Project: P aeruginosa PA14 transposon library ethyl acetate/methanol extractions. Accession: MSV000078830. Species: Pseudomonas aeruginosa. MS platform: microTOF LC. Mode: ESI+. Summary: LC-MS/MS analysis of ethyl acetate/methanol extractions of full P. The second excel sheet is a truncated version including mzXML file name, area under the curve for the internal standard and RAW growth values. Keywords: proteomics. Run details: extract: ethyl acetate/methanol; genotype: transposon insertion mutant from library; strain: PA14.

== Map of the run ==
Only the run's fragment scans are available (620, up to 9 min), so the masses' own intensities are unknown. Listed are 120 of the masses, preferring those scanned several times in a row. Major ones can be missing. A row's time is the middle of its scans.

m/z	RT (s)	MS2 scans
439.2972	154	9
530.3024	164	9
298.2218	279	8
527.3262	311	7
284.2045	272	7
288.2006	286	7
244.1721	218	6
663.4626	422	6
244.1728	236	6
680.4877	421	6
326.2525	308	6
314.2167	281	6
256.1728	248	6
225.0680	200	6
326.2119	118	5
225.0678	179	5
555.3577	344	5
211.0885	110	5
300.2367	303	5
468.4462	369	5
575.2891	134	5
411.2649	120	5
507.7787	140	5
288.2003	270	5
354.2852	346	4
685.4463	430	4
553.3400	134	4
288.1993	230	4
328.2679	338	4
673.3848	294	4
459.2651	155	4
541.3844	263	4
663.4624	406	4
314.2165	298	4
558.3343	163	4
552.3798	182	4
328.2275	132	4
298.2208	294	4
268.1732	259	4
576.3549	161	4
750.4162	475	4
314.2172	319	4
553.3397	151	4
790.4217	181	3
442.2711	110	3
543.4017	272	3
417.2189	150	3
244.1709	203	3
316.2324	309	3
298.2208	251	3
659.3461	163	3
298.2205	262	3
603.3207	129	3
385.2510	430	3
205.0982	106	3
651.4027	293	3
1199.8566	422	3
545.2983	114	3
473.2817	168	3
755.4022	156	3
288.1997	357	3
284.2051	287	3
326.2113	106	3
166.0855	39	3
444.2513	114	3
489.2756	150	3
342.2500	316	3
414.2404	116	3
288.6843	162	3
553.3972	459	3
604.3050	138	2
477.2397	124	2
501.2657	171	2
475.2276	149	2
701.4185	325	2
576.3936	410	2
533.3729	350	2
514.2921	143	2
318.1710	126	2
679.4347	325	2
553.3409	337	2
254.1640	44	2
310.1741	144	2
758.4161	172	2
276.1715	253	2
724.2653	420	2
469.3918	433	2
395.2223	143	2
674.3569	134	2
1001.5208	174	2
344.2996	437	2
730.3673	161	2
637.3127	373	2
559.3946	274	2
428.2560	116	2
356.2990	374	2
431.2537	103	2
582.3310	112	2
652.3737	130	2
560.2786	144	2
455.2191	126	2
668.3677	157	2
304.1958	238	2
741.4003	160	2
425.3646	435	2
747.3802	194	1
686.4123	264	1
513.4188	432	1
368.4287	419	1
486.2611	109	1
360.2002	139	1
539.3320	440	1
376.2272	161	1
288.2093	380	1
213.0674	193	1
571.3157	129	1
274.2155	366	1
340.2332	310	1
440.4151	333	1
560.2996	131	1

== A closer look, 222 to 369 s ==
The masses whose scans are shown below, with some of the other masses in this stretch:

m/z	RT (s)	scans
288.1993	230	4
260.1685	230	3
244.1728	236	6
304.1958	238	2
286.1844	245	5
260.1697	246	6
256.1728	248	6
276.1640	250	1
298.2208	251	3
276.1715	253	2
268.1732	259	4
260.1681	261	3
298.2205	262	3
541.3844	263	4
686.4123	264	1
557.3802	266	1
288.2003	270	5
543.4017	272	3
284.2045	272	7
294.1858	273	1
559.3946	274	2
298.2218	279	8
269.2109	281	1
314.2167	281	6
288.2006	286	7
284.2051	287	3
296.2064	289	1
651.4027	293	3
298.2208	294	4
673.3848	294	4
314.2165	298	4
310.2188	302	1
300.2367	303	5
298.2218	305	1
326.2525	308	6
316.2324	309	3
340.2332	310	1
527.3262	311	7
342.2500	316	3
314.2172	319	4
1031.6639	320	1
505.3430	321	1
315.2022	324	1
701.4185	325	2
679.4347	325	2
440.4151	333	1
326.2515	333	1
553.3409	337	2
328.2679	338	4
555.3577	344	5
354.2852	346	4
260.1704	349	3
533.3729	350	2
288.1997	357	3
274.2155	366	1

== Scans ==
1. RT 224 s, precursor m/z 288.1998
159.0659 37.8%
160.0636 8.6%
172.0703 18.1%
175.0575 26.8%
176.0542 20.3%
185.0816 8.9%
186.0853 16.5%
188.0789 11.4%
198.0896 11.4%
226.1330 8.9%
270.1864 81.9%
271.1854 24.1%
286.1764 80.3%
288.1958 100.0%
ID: Composition C18H26NO2+; not identified further. This scan alone may not settle the call. Some main peaks are unassigned, so the spectrum may be mixed.

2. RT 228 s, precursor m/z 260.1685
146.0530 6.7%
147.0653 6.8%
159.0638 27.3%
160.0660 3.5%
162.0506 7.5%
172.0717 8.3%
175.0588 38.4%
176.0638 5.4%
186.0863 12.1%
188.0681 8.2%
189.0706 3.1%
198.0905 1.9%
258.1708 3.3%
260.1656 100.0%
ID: Likely calcium adduct ion: CaC15H26N+.

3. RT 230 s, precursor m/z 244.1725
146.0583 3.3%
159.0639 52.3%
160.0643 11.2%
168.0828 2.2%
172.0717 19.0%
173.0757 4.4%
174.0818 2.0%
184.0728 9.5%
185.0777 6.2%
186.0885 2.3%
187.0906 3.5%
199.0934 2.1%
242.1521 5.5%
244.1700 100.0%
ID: Best ion formula, uncertain: C16H22NO+. This scan alone may not settle the call.

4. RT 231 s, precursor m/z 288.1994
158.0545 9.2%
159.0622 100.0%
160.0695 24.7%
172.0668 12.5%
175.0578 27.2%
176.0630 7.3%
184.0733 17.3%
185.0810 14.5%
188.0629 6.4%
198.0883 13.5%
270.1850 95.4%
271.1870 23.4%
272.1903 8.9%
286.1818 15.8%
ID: Best ion formula, uncertain: C18H26NO2+. This scan alone may not settle the call. Some main peaks are unassigned, so the spectrum may be mixed.

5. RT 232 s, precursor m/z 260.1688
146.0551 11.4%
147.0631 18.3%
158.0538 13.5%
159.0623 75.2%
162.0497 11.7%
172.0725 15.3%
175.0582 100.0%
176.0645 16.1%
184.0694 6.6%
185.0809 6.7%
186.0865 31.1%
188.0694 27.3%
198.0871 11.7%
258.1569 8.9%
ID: Likely calcium adduct ion: CaC15H26N+. This scan alone may not settle the call.

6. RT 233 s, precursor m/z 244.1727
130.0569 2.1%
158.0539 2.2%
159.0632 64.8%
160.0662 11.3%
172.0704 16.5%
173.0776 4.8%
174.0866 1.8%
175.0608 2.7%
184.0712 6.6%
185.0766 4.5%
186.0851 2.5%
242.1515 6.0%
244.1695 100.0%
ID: Best ion formula, uncertain: C16H22NO+. This scan alone may not settle the call.

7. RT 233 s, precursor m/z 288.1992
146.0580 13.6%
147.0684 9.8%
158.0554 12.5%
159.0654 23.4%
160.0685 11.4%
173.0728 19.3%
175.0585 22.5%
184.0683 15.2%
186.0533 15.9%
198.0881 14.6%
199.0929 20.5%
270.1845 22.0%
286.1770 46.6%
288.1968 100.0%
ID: Best ion formula, uncertain: C18H26NO2+. This scan alone may not settle the call. Some main peaks are unassigned, so the spectrum may be mixed.

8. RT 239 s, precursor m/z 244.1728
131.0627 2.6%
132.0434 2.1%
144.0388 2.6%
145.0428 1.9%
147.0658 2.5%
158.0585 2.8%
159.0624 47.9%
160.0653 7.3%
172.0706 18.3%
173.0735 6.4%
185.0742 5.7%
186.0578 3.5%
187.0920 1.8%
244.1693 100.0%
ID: Best ion formula, uncertain: C16H22NO+.

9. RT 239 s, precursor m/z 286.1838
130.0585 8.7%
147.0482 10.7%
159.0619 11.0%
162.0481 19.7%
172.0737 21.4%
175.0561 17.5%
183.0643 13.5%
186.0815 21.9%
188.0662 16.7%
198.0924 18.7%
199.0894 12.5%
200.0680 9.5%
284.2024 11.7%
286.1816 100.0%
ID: Best ion formula, uncertain: C18H24NO2+. This scan alone may not settle the call.

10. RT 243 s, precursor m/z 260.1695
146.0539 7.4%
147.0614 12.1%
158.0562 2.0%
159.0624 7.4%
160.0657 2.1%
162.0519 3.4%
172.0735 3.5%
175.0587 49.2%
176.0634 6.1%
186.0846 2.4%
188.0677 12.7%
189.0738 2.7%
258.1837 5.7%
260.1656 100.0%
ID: Likely calcium adduct ion: CaC15H26N+. This scan alone may not settle the call.

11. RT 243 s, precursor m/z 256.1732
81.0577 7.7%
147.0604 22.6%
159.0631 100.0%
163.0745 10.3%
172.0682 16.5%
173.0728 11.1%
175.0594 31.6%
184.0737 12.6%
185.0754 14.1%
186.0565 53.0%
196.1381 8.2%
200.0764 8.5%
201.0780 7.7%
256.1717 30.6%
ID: Best ion formula, uncertain: C17H22NO+. This scan alone may not settle the call. Some main peaks are unassigned, so the spectrum may be mixed.

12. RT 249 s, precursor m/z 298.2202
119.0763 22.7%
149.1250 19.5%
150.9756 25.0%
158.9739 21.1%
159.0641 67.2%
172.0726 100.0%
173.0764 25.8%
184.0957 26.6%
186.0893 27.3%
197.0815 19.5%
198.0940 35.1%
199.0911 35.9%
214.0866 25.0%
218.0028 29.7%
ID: Best ion formula, uncertain: C20H28NO+. This scan alone may not settle the call.

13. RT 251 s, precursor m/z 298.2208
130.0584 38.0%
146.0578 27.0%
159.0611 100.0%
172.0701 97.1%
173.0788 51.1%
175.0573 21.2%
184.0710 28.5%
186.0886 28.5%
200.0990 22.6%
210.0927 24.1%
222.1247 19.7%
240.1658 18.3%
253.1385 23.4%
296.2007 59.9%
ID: Best ion formula, uncertain: C20H28NO+.

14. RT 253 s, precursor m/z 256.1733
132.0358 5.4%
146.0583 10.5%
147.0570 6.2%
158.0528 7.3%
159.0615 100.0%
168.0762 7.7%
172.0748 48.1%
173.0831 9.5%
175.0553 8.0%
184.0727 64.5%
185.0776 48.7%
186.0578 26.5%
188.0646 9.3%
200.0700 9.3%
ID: Likely calcium adduct ion: CaC13H28O2+. This scan alone may not settle the call.

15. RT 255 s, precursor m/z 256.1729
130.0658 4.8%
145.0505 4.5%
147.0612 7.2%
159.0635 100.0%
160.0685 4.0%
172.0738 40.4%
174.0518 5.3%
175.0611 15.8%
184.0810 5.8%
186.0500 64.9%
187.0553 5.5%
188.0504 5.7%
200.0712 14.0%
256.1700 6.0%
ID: Likely calcium adduct ion: CaC13H28O2+.

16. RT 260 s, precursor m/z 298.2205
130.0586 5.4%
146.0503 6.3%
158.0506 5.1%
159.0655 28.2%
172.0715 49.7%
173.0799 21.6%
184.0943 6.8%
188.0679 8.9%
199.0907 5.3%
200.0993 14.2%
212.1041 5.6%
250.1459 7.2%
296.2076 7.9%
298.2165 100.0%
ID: Best ion formula, uncertain: C20H28NO+. This scan alone may not settle the call. Some main peaks are unassigned, so the spectrum may be mixed.

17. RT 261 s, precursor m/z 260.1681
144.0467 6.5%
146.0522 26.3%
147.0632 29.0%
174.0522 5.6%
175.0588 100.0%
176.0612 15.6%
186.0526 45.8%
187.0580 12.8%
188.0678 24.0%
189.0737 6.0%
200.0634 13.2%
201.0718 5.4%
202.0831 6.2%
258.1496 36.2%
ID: Likely calcium adduct ion: CaC15H26N+.

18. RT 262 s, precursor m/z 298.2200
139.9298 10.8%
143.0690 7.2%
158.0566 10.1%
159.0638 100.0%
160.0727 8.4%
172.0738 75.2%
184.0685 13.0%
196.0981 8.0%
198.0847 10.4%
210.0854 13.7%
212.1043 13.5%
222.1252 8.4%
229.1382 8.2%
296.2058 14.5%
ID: Likely formula C20H27NO ([M+H]+, ion C20H28NO+).

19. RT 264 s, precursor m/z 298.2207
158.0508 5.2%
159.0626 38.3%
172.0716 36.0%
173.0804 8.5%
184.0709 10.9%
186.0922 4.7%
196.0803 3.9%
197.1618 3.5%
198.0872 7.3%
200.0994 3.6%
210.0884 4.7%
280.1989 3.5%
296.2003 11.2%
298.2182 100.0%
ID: Likely formula C20H27NO ([M+H]+, ion C20H28NO+).

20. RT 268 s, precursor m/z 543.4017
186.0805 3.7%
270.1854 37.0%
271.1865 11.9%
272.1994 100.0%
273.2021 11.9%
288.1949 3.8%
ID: Best ion formula, uncertain: C36H51N2O2+.
Annotated peaks: 270.1854 C18H24NO+ | 272.1994 C18H26NO+

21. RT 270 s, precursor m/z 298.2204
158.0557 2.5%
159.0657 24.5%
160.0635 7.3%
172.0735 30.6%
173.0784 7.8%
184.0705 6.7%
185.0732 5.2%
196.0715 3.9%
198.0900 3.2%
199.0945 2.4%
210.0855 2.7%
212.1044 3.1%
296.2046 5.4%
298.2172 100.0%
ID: Best ion formula, uncertain: C20H28NO+. This scan alone may not settle the call.

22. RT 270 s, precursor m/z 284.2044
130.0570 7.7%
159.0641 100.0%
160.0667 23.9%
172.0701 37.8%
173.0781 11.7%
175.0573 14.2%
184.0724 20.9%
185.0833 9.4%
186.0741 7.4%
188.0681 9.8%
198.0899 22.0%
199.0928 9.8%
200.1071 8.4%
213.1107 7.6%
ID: Best ion formula, uncertain: C19H26NO+. This scan alone may not settle the call.

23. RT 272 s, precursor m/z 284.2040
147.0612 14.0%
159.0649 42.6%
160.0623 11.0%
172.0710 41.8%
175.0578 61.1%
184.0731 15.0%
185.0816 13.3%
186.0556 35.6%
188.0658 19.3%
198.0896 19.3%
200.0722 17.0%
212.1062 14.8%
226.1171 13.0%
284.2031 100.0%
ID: Best ion formula, uncertain: C19H26NO+. This scan alone may not settle the call. Some main peaks are unassigned, so the spectrum may be mixed.

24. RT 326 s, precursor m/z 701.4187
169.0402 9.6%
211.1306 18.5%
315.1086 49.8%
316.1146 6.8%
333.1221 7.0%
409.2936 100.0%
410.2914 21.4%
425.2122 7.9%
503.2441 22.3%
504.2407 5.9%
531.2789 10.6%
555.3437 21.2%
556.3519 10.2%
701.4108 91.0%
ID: Tentatively CCCCCCCCCC(CC(=O)O)OC(=O)CC(CCCCCCC)OC1OC(C)C(O)C(O)C1OC1OC(C)C(O)C(O)C1O or a related isomer (C34H62O13, [M+Na]+). Likely class: Fatty Acyls.
Annotated peaks: 425.2122 C20H34NaO8+ | 701.4108 precursor
Chance of each structure for C34H62O13 [M+Na]+: CCCCCCCCCC(CC(=O)O)OC(=O)CC(CCCCCCC)OC1OC(C)C(O)C(O)C1OC1OC(C)C(O)C(O)C1O 0.38 | other 0.62

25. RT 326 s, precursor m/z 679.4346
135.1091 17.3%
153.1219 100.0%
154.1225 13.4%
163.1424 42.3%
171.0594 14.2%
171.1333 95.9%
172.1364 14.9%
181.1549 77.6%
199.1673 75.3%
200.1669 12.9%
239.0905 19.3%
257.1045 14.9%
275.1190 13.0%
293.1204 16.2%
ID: Appears at about the same time as scan 24, and together they fit one molecule, C34H62O13, as [M+Na]+ there and [M+H]+ here. That would make the ion C34H63O13+.

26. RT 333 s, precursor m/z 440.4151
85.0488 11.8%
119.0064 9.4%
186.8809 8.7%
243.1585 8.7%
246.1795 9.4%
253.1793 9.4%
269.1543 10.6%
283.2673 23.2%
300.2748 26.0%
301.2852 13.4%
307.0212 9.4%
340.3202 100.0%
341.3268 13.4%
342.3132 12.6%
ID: Likely formula C27H53NO3 ([M+H]+, ion C27H54NO3+). This scan alone may not settle the call.
Annotated peaks: 340.3202 C21H42NO2+ (C6H12O lost) | 342.3132 C24H40N+
Chance of each structure for C27H53NO3 [M+H]+: CCCCCCCCCCCCCCCC(=O)OCCN1C(C)(C)CC(O)CC1(C)C (in silico) 0.15 | other 0.85

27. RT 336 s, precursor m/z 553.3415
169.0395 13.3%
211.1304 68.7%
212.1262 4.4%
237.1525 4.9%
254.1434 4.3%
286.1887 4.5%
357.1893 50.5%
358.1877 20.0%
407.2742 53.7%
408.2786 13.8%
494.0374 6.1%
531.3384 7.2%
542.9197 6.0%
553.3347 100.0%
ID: Best ion formula, uncertain: C28H50NaO9+. This scan alone may not settle the call.
Annotated peaks: 407.2742 C22H40NaO5+ (C6H10O4 lost) | 553.3347 precursor
Chance of each structure for C28H50O9 [M+Na]+: CCCCCCC=CCC(CC(=O)OC(CCCCCCC)CC(=O)O)OC1OC(C)C(O)C(O)C1O 0.11 | CCCCCCCC=CC(CC(=O)O)OC(=O)CC(CCCCCCC)OC1OC(C)C(O)C(O)C1O (in silico) 0.03 | other 0.86

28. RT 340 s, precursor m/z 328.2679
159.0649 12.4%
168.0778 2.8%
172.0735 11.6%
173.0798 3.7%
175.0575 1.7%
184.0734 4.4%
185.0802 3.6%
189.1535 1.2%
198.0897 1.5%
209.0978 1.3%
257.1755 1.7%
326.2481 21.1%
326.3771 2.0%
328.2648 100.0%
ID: Best ion formula, uncertain: C22H34NO+. This scan alone may not settle the call.

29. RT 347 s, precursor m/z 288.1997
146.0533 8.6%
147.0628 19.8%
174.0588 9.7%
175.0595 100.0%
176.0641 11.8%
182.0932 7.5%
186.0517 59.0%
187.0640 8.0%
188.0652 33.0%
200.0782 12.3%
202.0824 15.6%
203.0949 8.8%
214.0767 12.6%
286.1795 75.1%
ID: Likely calcium adduct ion: CaC17H30N+.

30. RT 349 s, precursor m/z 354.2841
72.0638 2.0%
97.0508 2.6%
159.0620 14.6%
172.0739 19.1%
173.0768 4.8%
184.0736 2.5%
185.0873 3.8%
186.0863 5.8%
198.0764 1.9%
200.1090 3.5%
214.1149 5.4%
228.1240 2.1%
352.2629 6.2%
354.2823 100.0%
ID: Best ion formula, uncertain: C24H36NO+. This scan alone may not settle the call.

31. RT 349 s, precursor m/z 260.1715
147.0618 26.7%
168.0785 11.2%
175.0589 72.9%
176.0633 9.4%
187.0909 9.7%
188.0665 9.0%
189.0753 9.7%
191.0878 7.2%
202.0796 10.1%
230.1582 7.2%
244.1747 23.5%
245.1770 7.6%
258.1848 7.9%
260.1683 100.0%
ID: Likely calcium adduct ion: CaC15H26N+. This scan alone may not settle the call.

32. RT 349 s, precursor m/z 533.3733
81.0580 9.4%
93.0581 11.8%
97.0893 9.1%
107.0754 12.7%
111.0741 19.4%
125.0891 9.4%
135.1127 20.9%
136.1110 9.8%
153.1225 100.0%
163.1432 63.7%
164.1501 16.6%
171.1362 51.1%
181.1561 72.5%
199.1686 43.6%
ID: Best ion formula, uncertain: C28H53O9+. This scan alone may not settle the call. Some main peaks are unassigned, so the spectrum may be mixed.

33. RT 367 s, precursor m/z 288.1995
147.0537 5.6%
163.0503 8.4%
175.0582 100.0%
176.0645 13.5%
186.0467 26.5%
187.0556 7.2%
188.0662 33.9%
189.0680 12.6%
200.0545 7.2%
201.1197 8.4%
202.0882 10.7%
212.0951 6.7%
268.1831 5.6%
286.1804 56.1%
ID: Best ion formula, uncertain: C18H26NO2+.

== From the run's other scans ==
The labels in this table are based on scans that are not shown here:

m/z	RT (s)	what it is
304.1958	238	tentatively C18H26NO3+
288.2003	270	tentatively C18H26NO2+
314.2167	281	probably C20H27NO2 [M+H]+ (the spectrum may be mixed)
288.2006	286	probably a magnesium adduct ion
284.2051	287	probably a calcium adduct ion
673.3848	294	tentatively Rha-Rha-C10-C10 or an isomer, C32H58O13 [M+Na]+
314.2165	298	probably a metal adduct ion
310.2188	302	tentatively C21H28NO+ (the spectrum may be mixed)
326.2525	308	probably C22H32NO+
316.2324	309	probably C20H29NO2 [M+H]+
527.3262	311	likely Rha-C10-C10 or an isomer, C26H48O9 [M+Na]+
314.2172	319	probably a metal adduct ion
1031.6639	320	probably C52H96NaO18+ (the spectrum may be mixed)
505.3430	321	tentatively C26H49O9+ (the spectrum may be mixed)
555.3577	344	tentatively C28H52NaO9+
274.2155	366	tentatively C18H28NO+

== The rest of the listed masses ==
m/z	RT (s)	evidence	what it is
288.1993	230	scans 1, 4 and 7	probably C18H26NO2+ (the spectrum may be mixed)
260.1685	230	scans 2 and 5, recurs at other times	probably a calcium adduct ion (perhaps background, or a peak's tail)
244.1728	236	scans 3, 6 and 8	tentatively C16H22NO+
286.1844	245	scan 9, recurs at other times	tentatively C18H24NO2+ (perhaps background, or a peak's tail)
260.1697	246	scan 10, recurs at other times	probably a calcium adduct ion (perhaps background, or a peak's tail)
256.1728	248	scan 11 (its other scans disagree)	tentatively C17H22NO+ (the spectrum may be mixed)
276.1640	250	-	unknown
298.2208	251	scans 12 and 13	tentatively C20H28NO+
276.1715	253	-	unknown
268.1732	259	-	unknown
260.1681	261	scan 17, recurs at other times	probably a calcium adduct ion (perhaps background, or a peak's tail)
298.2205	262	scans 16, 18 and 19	probably C20H27NO [M+H]+
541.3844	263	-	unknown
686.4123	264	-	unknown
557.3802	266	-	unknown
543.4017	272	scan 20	tentatively C36H51N2O2+
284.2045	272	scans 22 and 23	tentatively C19H26NO+
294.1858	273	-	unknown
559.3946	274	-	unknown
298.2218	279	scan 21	tentatively C20H28NO+
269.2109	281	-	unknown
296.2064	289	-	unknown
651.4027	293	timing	probably [M+H]+ of the molecule that gives 673.3848 (tentatively Rha-Rha-C10-C10 or an isomer)
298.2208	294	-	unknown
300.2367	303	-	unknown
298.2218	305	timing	probably [M+H-H2O]+ of the molecule that gives 316.2324 (C20H29NO2)
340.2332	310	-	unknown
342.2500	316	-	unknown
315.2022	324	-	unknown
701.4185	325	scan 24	tentatively CCCCCCCCCC(CC(=O)O)OC(=O)CC(CCCCCCC)OC1OC(C)C(O)C(O)C1OC1OC(C)C(O)C(O)C1O or an isomer, C34H62O13 [M+Na]+
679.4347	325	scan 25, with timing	probably [M+H]+ of the molecule that gives 701.4185 (C34H62O13)
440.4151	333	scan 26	probably C27H53NO3 [M+H]+
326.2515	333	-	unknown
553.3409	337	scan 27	tentatively C28H50NaO9+
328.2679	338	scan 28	tentatively C22H34NO+
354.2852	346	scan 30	tentatively C24H36NO+
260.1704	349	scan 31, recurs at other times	probably a calcium adduct ion (perhaps background, or a peak's tail)
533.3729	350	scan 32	tentatively C28H53O9+ (the spectrum may be mixed)
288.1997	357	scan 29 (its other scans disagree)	probably a calcium adduct ion

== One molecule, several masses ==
- At 294 s, 2 masses probably come from one molecule, tentatively Rha-Rha-C10-C10 or an isomer (C32H58O13): 673.3848 [M+Na]+ and 651.4027 [M+H]+.
- At 309 s, 2 masses probably come from one molecule, C20H29NO2: 316.2324 [M+H]+ and 298.2218 [M+H-H2O]+.
- At 325 s, 2 masses probably come from one molecule, tentatively CCCCCCCCCC(CC(=O)O)OC(=O)CC(CCCCCCC)OC1OC(C)C(O)C(O)C1OC1OC(C)C(O)C(O)C1O or an isomer (C34H62O13): 701.4185 [M+Na]+ and 679.4347 [M+H]+.